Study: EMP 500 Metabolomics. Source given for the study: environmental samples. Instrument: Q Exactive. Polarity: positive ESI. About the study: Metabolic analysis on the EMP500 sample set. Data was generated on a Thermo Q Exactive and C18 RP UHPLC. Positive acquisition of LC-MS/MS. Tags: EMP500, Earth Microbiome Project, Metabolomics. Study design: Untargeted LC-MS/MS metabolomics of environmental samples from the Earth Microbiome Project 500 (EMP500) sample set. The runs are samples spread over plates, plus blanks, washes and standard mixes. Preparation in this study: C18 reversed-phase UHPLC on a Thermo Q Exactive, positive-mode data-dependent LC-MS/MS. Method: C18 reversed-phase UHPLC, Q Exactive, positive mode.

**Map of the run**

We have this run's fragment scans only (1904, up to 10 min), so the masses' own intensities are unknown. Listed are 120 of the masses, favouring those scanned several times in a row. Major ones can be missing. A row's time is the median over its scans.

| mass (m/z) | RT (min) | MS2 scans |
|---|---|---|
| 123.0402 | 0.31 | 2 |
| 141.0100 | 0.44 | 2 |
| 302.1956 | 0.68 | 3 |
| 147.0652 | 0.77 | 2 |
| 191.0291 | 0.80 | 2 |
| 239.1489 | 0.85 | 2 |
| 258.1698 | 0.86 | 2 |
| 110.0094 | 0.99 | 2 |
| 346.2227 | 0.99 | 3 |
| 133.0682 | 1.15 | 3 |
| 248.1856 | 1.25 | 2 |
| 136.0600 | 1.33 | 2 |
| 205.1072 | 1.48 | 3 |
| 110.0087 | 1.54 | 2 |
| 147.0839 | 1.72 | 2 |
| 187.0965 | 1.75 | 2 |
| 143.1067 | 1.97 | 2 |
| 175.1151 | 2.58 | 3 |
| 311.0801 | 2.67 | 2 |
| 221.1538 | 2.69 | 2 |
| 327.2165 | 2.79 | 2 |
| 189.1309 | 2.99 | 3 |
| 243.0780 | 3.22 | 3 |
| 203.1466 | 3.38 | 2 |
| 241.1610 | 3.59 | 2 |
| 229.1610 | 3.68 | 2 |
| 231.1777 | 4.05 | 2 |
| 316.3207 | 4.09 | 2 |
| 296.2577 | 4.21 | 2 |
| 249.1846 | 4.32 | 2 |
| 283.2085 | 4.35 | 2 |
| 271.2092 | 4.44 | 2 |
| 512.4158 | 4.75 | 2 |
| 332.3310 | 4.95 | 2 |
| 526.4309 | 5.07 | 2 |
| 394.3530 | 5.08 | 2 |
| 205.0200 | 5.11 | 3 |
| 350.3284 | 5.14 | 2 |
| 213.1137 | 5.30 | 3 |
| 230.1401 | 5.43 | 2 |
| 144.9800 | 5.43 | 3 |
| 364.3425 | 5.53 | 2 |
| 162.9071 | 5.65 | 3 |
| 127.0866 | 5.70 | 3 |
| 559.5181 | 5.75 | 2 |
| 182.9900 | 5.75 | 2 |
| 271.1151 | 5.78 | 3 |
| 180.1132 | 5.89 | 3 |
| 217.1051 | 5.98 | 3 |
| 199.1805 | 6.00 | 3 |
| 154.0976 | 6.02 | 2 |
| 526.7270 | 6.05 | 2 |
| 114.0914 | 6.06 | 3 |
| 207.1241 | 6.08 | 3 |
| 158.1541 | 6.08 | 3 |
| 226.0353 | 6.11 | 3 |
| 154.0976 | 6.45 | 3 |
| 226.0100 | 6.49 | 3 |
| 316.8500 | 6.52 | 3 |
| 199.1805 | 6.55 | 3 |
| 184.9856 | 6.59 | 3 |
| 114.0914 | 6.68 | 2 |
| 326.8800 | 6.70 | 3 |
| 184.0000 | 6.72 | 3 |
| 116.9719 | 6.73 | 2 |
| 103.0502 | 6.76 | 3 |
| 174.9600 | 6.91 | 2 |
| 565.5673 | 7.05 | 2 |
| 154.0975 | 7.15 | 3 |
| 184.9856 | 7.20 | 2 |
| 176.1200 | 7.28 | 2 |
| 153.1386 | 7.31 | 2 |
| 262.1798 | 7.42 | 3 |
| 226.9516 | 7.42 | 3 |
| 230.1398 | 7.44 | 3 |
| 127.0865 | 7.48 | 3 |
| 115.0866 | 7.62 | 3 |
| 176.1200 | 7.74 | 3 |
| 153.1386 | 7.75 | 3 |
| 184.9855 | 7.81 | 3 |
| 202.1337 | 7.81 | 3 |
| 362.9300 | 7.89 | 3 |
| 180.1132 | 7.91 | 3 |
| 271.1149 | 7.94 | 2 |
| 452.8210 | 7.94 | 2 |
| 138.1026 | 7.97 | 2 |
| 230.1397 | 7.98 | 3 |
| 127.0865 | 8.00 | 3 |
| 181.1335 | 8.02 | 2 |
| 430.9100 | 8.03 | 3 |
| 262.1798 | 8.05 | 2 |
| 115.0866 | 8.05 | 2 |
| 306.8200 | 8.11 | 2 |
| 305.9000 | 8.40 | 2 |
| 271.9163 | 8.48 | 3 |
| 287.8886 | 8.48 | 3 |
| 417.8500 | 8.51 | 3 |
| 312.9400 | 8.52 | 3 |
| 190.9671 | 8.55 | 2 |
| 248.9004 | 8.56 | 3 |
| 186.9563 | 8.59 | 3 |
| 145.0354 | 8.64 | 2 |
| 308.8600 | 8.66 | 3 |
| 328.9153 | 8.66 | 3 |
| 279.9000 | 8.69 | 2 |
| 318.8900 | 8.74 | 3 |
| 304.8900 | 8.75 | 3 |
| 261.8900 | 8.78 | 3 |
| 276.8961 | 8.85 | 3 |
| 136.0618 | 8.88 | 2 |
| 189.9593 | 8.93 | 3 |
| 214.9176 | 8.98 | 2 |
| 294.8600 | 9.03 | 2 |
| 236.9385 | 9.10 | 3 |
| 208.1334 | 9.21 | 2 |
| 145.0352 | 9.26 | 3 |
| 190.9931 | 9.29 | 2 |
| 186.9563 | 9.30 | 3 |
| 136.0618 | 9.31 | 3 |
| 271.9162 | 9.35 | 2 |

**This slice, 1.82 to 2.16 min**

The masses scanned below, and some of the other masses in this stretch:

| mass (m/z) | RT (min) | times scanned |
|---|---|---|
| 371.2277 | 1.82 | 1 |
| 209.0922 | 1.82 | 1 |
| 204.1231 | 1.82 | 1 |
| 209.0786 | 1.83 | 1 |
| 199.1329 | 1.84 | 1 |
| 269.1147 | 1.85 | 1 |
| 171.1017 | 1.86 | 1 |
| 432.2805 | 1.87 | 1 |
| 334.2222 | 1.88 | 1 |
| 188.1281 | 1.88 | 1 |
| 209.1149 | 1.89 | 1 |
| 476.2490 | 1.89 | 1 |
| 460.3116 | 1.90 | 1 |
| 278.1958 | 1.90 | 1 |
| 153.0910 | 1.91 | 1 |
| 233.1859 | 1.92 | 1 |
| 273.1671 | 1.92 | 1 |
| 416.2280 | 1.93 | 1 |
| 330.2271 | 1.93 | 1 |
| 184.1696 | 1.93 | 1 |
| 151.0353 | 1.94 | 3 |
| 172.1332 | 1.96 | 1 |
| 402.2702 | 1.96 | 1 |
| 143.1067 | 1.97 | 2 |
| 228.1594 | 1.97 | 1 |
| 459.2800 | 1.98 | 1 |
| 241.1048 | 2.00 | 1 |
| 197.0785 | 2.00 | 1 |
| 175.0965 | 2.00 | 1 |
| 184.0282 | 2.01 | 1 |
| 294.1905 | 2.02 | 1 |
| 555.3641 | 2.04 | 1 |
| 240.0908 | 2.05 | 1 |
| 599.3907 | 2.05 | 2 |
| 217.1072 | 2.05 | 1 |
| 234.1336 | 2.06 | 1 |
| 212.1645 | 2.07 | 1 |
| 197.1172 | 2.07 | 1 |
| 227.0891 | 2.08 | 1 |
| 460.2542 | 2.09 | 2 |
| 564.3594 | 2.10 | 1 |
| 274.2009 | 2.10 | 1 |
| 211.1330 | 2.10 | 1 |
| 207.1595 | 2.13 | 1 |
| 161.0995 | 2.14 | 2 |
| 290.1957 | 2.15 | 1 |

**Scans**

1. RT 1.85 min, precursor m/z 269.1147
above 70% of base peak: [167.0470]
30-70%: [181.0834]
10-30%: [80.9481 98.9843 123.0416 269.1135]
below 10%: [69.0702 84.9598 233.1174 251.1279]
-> Composition C15H18NaO3+; not identified further. This ion alone may not settle the call.
Assigned peaks: m/z 69.0702 C5H9+; m/z 123.0416 C5H8NaO2+ (C10H10O lost); m/z 167.0470 C10H8NaO+ (C5H10O2 lost); m/z 181.0834 C8H14NaO3+ (C7H4 lost); m/z 269.1135 C15H18NaO3+ (precursor)

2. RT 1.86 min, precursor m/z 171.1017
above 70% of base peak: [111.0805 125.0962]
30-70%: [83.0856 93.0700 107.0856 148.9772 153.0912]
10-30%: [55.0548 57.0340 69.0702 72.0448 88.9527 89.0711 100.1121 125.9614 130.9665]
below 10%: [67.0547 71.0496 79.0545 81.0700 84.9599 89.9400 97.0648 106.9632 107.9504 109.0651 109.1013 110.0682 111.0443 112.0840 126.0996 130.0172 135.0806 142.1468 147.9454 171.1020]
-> Likely formula C9H14O3 ([M+H]+, ion C9H15O3+).
Assigned peaks: m/z 55.0548 C4H7+ (C5H8O3 lost); m/z 57.0340 C3H5O+ (C6H10O2 lost); m/z 69.0702 C5H9+ (C4H6O3 lost); m/z 79.0545 C6H7+ (C3H8O3 lost); m/z 81.0700 C6H9+ (C3H6O3 lost); m/z 83.0856 C6H11+ (C3H4O3 lost); m/z 93.0700 C7H9+ (C2H6O3 lost); m/z 97.0648 C6H9O+ (C3H6O2 lost); m/z 107.0856 C8H11+ (CH2O2 + H2O lost); m/z 109.1013 C8H13+ (CH2O3 lost); m/z 111.0805 C7H11O+ (C2H4O2 lost); m/z 125.0962 C8H13O+ (CH2O2 lost); m/z 135.0806 C9H11O+ (2 H2O lost); m/z 153.0912 C9H13O2+ (H2O lost); m/z 171.1020 C9H15O3+ (precursor)

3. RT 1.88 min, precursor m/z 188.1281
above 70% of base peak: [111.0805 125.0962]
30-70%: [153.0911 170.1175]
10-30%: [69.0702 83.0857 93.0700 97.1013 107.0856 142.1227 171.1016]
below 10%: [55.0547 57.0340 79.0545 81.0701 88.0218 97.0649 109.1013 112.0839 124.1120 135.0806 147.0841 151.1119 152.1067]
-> Comes out with scan 2, and together they fit one molecule, C9H14O3, as [M+H]+ there and [M+NH4]+ here. The ion is then C9H18NO3+.
Assigned peaks: m/z 55.0547 C4H7+ (C5H11NO3 lost); m/z 69.0702 C5H9+ (C4H9NO3 lost); m/z 79.0545 C6H7+; m/z 81.0701 C6H9+ (C3H9NO3 lost); m/z 83.0857 C6H11+ (C3H7NO3 lost); m/z 93.0700 C7H9+; m/z 97.0649 C6H9O+ (C3H9NO2 lost); m/z 97.1013 C7H13+ (C2H5NO3 lost); m/z 107.0856 C8H11+; m/z 109.1013 C8H13+ (CH5NO3 lost); m/z 111.0805 C7H11O+ (C2H7NO2 lost); m/z 125.0962 C8H13O+ (CH5NO2 lost); m/z 135.0806 C9H11O+ (2 H2O + NH3 lost); m/z 153.0911 C9H13O2+ (H2O + NH3 lost); m/z 170.1175 C9H16NO2+ (H2O lost); m/z 171.1016 C9H15O3+ (NH3 lost)

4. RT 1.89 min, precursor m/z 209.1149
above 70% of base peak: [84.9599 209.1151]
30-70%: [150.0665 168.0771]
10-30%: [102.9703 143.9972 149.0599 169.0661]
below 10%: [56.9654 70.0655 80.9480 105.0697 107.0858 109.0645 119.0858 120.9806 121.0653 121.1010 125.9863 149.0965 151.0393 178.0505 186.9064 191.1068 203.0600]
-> Ion formula probably C10H18NaO3+. This spectrum alone may not be enough to confirm it.

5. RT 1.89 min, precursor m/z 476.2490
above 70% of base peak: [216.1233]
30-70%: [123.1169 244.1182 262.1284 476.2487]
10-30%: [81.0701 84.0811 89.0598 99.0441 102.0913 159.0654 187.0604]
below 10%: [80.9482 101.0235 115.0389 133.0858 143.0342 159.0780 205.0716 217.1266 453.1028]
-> Ion formula probably C22H38NO10+. This spectrum alone may not be enough to confirm it.
Assigned peaks: m/z 81.0701 C6H9+; m/z 89.0598 C4H9O2+; m/z 99.0441 C5H7O2+; m/z 101.0235 C4H5O3+; m/z 115.0389 C5H7O3+; m/z 123.1169 C9H15+; m/z 133.0858 C6H13O3+; m/z 143.0342 C6H7O4+; m/z 159.0654 C7H11O4+; m/z 187.0604 C8H11O5+; m/z 216.1233 C10H18NO4+; m/z 244.1182 C11H18NO5+; m/z 262.1284 C11H20NO6+; m/z 476.2487 C22H38NO10+ (precursor)

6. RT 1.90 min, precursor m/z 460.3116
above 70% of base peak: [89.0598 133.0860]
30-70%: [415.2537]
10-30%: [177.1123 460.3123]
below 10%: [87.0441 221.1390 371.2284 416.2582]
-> [M+NH4]+ of C20H42O10; best candidate, uncertain: PEG-10EO, CCOCCOCCOCCOCCOCCOCCOCCOCCOCCO.
Assigned peaks: m/z 87.0441 C4H7O2+; m/z 89.0598 C4H9O2+; m/z 133.0860 C6H13O3+; m/z 177.1123 C8H17O4+; m/z 221.1390 C10H21O5+; m/z 371.2284 C16H35O9+ (C4H11NO lost); m/z 415.2537 C18H39O10+ (C2H7N lost); m/z 460.3123 C20H46NO10+ (precursor)
Possible structures for C20H42O10 [M+NH4]+ (probability): 0.55 PEG-10EO, CCOCCOCCOCCOCCOCCOCCOCCOCCOCCO; 0.45 something else

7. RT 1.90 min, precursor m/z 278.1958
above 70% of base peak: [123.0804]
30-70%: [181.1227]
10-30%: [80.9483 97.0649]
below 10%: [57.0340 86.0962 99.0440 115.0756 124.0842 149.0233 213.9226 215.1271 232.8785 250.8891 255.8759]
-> Ion formula probably C13H28NO5+. A better scan would help confirm this.
Assigned peaks: m/z 86.0962 C5H12N+ (C8H16O5 lost); m/z 97.0649 C6H9O+; m/z 99.0440 C5H7O2+; m/z 115.0756 C6H11O2+ (C7H17NO3 lost); m/z 123.0804 C8H11O+; m/z 181.1227 C11H17O2+; m/z 215.1271 C11H19O4+

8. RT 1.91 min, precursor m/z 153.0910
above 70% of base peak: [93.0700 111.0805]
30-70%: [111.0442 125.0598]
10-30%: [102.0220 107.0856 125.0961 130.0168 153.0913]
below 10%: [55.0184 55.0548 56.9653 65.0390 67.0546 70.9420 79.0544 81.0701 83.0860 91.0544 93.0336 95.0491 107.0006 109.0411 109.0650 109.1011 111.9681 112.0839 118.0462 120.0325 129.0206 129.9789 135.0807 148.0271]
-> Comes out with scan 2, and together they fit one molecule, C9H14O3, as [M+H]+ there and [M+H-H2O]+ here. So this ion is probably C9H13O2+.
Assigned peaks: m/z 55.0184 C3H3O+ (C6H10O lost); m/z 55.0548 C4H7+ (C5H6O2 lost); m/z 65.0390 C5H5+ (C4H8O2 lost); m/z 67.0546 C5H7+ (C4H6O2 lost); m/z 79.0544 C6H7+ (C3H6O2 lost); m/z 81.0701 C6H9+ (C3H4O2 lost); m/z 91.0544 C7H7+ (C2H6O2 lost); m/z 93.0336 C6H5O+ (C3H8O lost); m/z 93.0700 C7H9+ (C2H4O2 lost); m/z 95.0491 C6H7O+ (C3H6O lost); m/z 107.0856 C8H11+ (CH2O2 lost); m/z 109.0650 C7H9O+ (C2H4O lost); m/z 111.0442 C6H7O2+ (C3H6 lost); m/z 111.0805 C7H11O+ (C2H2O lost); m/z 125.0598 C7H9O2+ (C2H4 lost); m/z 125.0961 C8H13O+ (CO lost); m/z 135.0807 C9H11O+ (H2O lost); m/z 153.0913 C9H13O2+ (precursor)

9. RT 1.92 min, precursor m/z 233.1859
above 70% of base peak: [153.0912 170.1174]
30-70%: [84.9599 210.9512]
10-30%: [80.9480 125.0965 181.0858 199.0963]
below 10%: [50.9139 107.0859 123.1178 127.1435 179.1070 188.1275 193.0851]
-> Ion formula probably C11H25N2O3+. Some main peaks are unassigned, so the spectrum may be mixed.

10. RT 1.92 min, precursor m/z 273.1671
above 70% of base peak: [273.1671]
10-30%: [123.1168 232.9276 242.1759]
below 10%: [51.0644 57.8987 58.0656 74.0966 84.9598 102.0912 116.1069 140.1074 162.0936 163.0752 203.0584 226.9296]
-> Ion formula probably C12H26NaO5+. This ion alone may not settle the call.

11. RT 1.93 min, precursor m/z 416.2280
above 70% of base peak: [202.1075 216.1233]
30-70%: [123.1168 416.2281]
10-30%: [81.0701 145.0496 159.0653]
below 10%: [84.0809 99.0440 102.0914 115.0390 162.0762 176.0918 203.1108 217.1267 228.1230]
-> Likely formula C20H33NO8 ([M+H]+, ion C20H34NO8+).
Assigned peaks: m/z 81.0701 C6H9+; m/z 84.0809 C5H10N+; m/z 99.0440 C5H7O2+; m/z 102.0914 C5H12NO+; m/z 115.0390 C5H7O3+; m/z 123.1168 C9H15+; m/z 145.0496 C6H9O4+; m/z 159.0653 C7H11O4+; m/z 162.0762 C6H12NO4+; m/z 202.1075 C9H16NO4+; m/z 216.1233 C10H18NO4+; m/z 228.1230 C11H18NO4+ (C9H16O4 lost); m/z 416.2281 C20H34NO8+ (precursor)

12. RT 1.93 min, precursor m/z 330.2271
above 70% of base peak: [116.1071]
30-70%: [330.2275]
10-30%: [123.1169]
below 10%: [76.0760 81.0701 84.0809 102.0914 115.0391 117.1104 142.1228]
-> Likely formula C17H31NO5 ([M+H]+, ion C17H32NO5+).
Assigned peaks: m/z 76.0760 C3H10NO+; m/z 81.0701 C6H9+; m/z 84.0809 C5H10N+; m/z 102.0914 C5H12NO+; m/z 115.0391 C5H7O3+; m/z 116.1071 C6H14NO+; m/z 123.1169 C9H15+; m/z 142.1228 C8H16NO+ (C9H16O4 lost); m/z 330.2275 C17H32NO5+ (precursor)
Possible structures for C17H31NO5 [M+H]+ (probability): 0.09 COCCN1C(C)(C)CC(OC(=O)CCCC(=O)O)CC1(C)C (in silico); 0.06 COCCN1C(C)(C)CC(OC(=O)CCC(=O)OC)CC1(C)C (in silico); 0.85 something else

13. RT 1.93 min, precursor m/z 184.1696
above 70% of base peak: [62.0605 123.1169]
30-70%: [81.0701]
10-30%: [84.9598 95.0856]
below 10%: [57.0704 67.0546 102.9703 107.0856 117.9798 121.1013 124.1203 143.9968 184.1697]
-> Composition C11H22NO+; not identified further.
Assigned peaks: m/z 57.0704 C4H9+ (C7H13NO lost); m/z 62.0605 C2H8NO+ (C9H14 lost); m/z 67.0546 C5H7+ (C6H15NO lost); m/z 81.0701 C6H9+ (C5H13NO lost); m/z 95.0856 C7H11+ (C4H11NO lost); m/z 121.1013 C9H13+; m/z 123.1169 C9H15+ (C2H7NO lost); m/z 184.1697 C11H22NO+ (precursor)

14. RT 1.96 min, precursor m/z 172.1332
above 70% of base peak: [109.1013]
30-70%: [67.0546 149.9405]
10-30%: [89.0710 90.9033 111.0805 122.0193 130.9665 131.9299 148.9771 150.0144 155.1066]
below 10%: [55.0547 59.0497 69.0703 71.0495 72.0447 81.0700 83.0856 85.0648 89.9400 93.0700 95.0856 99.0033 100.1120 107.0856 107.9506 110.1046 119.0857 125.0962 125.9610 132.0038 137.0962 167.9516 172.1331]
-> Likely formula C9H14O2 ([M+NH4]+, ion C9H18NO2+).

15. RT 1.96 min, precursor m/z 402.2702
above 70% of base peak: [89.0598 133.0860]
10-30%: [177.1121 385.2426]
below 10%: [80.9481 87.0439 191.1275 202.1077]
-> Likely formula C17H36O9 ([M+NH4]+, ion C17H40NO9+). Class: Organooxygen compounds.
Assigned peaks: m/z 87.0439 C4H7O2+; m/z 89.0598 C4H9O2+; m/z 133.0860 C6H13O3+; m/z 177.1121 C8H17O4+; m/z 191.1275 C9H19O4+; m/z 202.1077 C9H16NO4+; m/z 385.2426 C17H37O9+ (NH3 lost)
Possible structures for C17H36O9 [M+NH4]+ (probability): 0.23 COCCOCCOCCOCCOCCOCCOCCOCCO; 0.06 OCCOCCOCCOCCCOCCOCCOCCOCCO (in silico); 0.03 OCCOCCOCCCOCCOCCOCCOCCOCCO (in silico); 0.68 something else

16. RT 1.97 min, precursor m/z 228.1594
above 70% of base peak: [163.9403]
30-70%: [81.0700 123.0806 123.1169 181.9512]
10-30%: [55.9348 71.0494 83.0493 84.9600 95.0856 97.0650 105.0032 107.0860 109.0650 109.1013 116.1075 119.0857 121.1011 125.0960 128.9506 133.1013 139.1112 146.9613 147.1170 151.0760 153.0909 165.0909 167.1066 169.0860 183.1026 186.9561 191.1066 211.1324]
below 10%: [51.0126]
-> Ion formula probably C12H22NO3+.
Assigned peaks: m/z 71.0494 C4H7O+ (C8H15NO2 lost); m/z 81.0700 C6H9+ (C6H13NO3 lost); m/z 83.0493 C5H7O+ (C7H15NO2 lost); m/z 95.0856 C7H11+ (C5H11NO3 lost); m/z 97.0650 C6H9O+ (C6H13NO2 lost); m/z 107.0860 C8H11+ (C4H11NO3 lost); m/z 109.0650 C7H9O+ (C5H13NO2 lost); m/z 109.1013 C8H13+ (C4H9NO3 lost); m/z 119.0857 C9H11+; m/z 121.1011 C9H13+ (C3H9NO3 lost); m/z 123.0806 C8H11O+ (C4H11NO2 lost); m/z 123.1169 C9H15+ (C3H7NO3 lost); m/z 125.0960 C8H13O+ (C4H9NO2 lost); m/z 133.1013 C10H13+; m/z 139.1112 C9H15O+ (C3H7NO2 lost); m/z 147.1170 C11H15+; m/z 151.0760 C9H11O2+; m/z 153.0909 C9H13O2+ (C3H9NO lost); m/z 165.0909 C10H13O2+; m/z 167.1066 C10H15O2+ (C2H7NO lost); m/z 169.0860 C9H13O3+ (C3H9N lost); m/z 183.1026 C10H15O3+ (C2H7N lost); m/z 211.1324 C12H19O3+ (NH3 lost)

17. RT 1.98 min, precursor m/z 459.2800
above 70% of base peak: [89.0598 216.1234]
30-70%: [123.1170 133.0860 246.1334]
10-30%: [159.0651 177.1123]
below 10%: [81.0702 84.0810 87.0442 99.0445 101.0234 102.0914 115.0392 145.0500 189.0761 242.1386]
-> Likely decaethylene glycol, OCCOCCOCCOCCOCCOCCOCCOCCOCCOCCO (C20H42O11, [M+H]+).
Assigned peaks: m/z 81.0702 C6H9+; m/z 87.0442 C4H7O2+; m/z 89.0598 C4H9O2+ from *CCOCCO; m/z 99.0445 C5H7O2+; m/z 101.0234 C4H5O3+; m/z 115.0392 C5H7O3+; m/z 123.1170 C9H15+; m/z 133.0860 C6H13O3+ from *CCOCCOCCO; m/z 145.0500 C6H9O4+; m/z 159.0651 C7H11O4+; m/z 177.1123 C8H17O4+ from *CCOCCOCCOCCO; m/z 189.0761 C8H13O5+
Possible structures for C20H42O11 [M+H]+ (probability): 0.76 decaethylene glycol, OCCOCCOCCOCCOCCOCCOCCOCCOCCOCCO; 0.24 something else

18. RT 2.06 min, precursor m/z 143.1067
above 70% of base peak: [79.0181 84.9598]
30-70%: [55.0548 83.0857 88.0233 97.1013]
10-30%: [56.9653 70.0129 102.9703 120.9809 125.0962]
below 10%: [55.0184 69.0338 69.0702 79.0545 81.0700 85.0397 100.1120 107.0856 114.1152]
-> Likely formula C8H14O2 ([M+H]+, ion C8H15O2+). Some main peaks are unassigned, so the spectrum may be mixed.

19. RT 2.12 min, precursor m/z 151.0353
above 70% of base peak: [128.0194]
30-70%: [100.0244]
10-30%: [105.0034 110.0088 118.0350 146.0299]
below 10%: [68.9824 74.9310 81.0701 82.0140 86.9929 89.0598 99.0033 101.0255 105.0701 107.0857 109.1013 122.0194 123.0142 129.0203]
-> Reads as magnesium adduct ion (MgC5H7N2O2+).

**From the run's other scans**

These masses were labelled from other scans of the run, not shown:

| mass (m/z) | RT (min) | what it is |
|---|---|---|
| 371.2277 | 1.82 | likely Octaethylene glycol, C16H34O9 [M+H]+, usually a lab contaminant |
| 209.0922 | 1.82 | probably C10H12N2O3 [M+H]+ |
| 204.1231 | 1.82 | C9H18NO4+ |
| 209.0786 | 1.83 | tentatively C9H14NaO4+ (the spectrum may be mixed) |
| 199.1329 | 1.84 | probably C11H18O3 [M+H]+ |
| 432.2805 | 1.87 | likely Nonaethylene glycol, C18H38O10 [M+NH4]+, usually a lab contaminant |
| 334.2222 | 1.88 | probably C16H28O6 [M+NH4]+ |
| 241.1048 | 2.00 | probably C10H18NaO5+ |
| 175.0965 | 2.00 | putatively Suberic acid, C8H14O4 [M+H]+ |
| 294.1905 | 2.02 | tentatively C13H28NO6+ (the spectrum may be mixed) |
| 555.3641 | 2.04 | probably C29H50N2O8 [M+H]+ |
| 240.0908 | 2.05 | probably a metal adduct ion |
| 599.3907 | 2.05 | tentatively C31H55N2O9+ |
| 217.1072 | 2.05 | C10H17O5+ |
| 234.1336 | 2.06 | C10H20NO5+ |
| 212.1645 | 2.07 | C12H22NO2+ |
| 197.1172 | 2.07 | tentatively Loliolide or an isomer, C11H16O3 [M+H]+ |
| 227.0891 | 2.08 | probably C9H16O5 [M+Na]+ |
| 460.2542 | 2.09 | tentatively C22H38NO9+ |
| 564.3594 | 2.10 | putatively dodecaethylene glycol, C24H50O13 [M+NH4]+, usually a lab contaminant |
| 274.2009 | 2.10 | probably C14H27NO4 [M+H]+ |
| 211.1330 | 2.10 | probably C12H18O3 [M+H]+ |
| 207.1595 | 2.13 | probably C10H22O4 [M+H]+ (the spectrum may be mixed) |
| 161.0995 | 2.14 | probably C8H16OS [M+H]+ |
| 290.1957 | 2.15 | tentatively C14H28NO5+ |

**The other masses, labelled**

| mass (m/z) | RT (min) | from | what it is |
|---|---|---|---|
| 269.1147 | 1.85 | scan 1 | probably C15H18NaO3+ |
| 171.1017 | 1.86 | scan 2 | probably C9H14O3 [M+H]+ |
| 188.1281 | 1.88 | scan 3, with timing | probably [M+NH4]+ of the molecule that gives 171.1017 (C9H14O3) |
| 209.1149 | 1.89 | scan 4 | tentatively C10H18NaO3+ |
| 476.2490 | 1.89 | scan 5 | tentatively C22H38NO10+ |
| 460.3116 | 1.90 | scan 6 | tentatively PEG-10EO, C20H42O10 [M+NH4]+, usually a lab contaminant |
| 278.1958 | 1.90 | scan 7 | tentatively C13H28NO5+ |
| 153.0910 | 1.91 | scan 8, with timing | probably [M+H-H2O]+ of the molecule that gives 171.1017 (C9H14O3) |
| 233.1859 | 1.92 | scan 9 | tentatively C11H25N2O3+ (the spectrum may be mixed) |
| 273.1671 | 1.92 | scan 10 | tentatively C12H26NaO5+ |
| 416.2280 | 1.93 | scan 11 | probably C20H33NO8 [M+H]+ |
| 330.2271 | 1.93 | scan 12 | probably C17H31NO5 [M+H]+ |
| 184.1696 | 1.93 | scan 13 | C11H22NO+ |
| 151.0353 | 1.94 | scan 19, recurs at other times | probably a magnesium adduct ion (perhaps background, or a peak's tail) |
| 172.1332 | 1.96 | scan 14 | probably C9H14O2 [M+NH4]+ |
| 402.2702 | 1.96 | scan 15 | probably C17H36O9 [M+NH4]+ |
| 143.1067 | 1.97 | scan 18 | probably C8H14O2 [M+H]+ (the spectrum may be mixed) |
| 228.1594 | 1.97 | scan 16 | tentatively C12H22NO3+ |
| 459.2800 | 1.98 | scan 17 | likely decaethylene glycol, C20H42O11 [M+H]+, usually a lab contaminant |
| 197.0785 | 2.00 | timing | probably [M+Na]+ of the molecule that gives 175.0965 (putatively Suberic acid) |
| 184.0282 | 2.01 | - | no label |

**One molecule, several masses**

- At 1.86 min, 3 masses probably come from one molecule, C9H14O3: 171.1017 [M+H]+, 188.1281 [M+NH4]+ and 153.0910 [M+H-H2O]+.
- At 2.00 min, 2 masses probably come from one molecule, putatively Suberic acid (C8H14O4): 175.0965 [M+H]+ and 197.0785 [M+Na]+.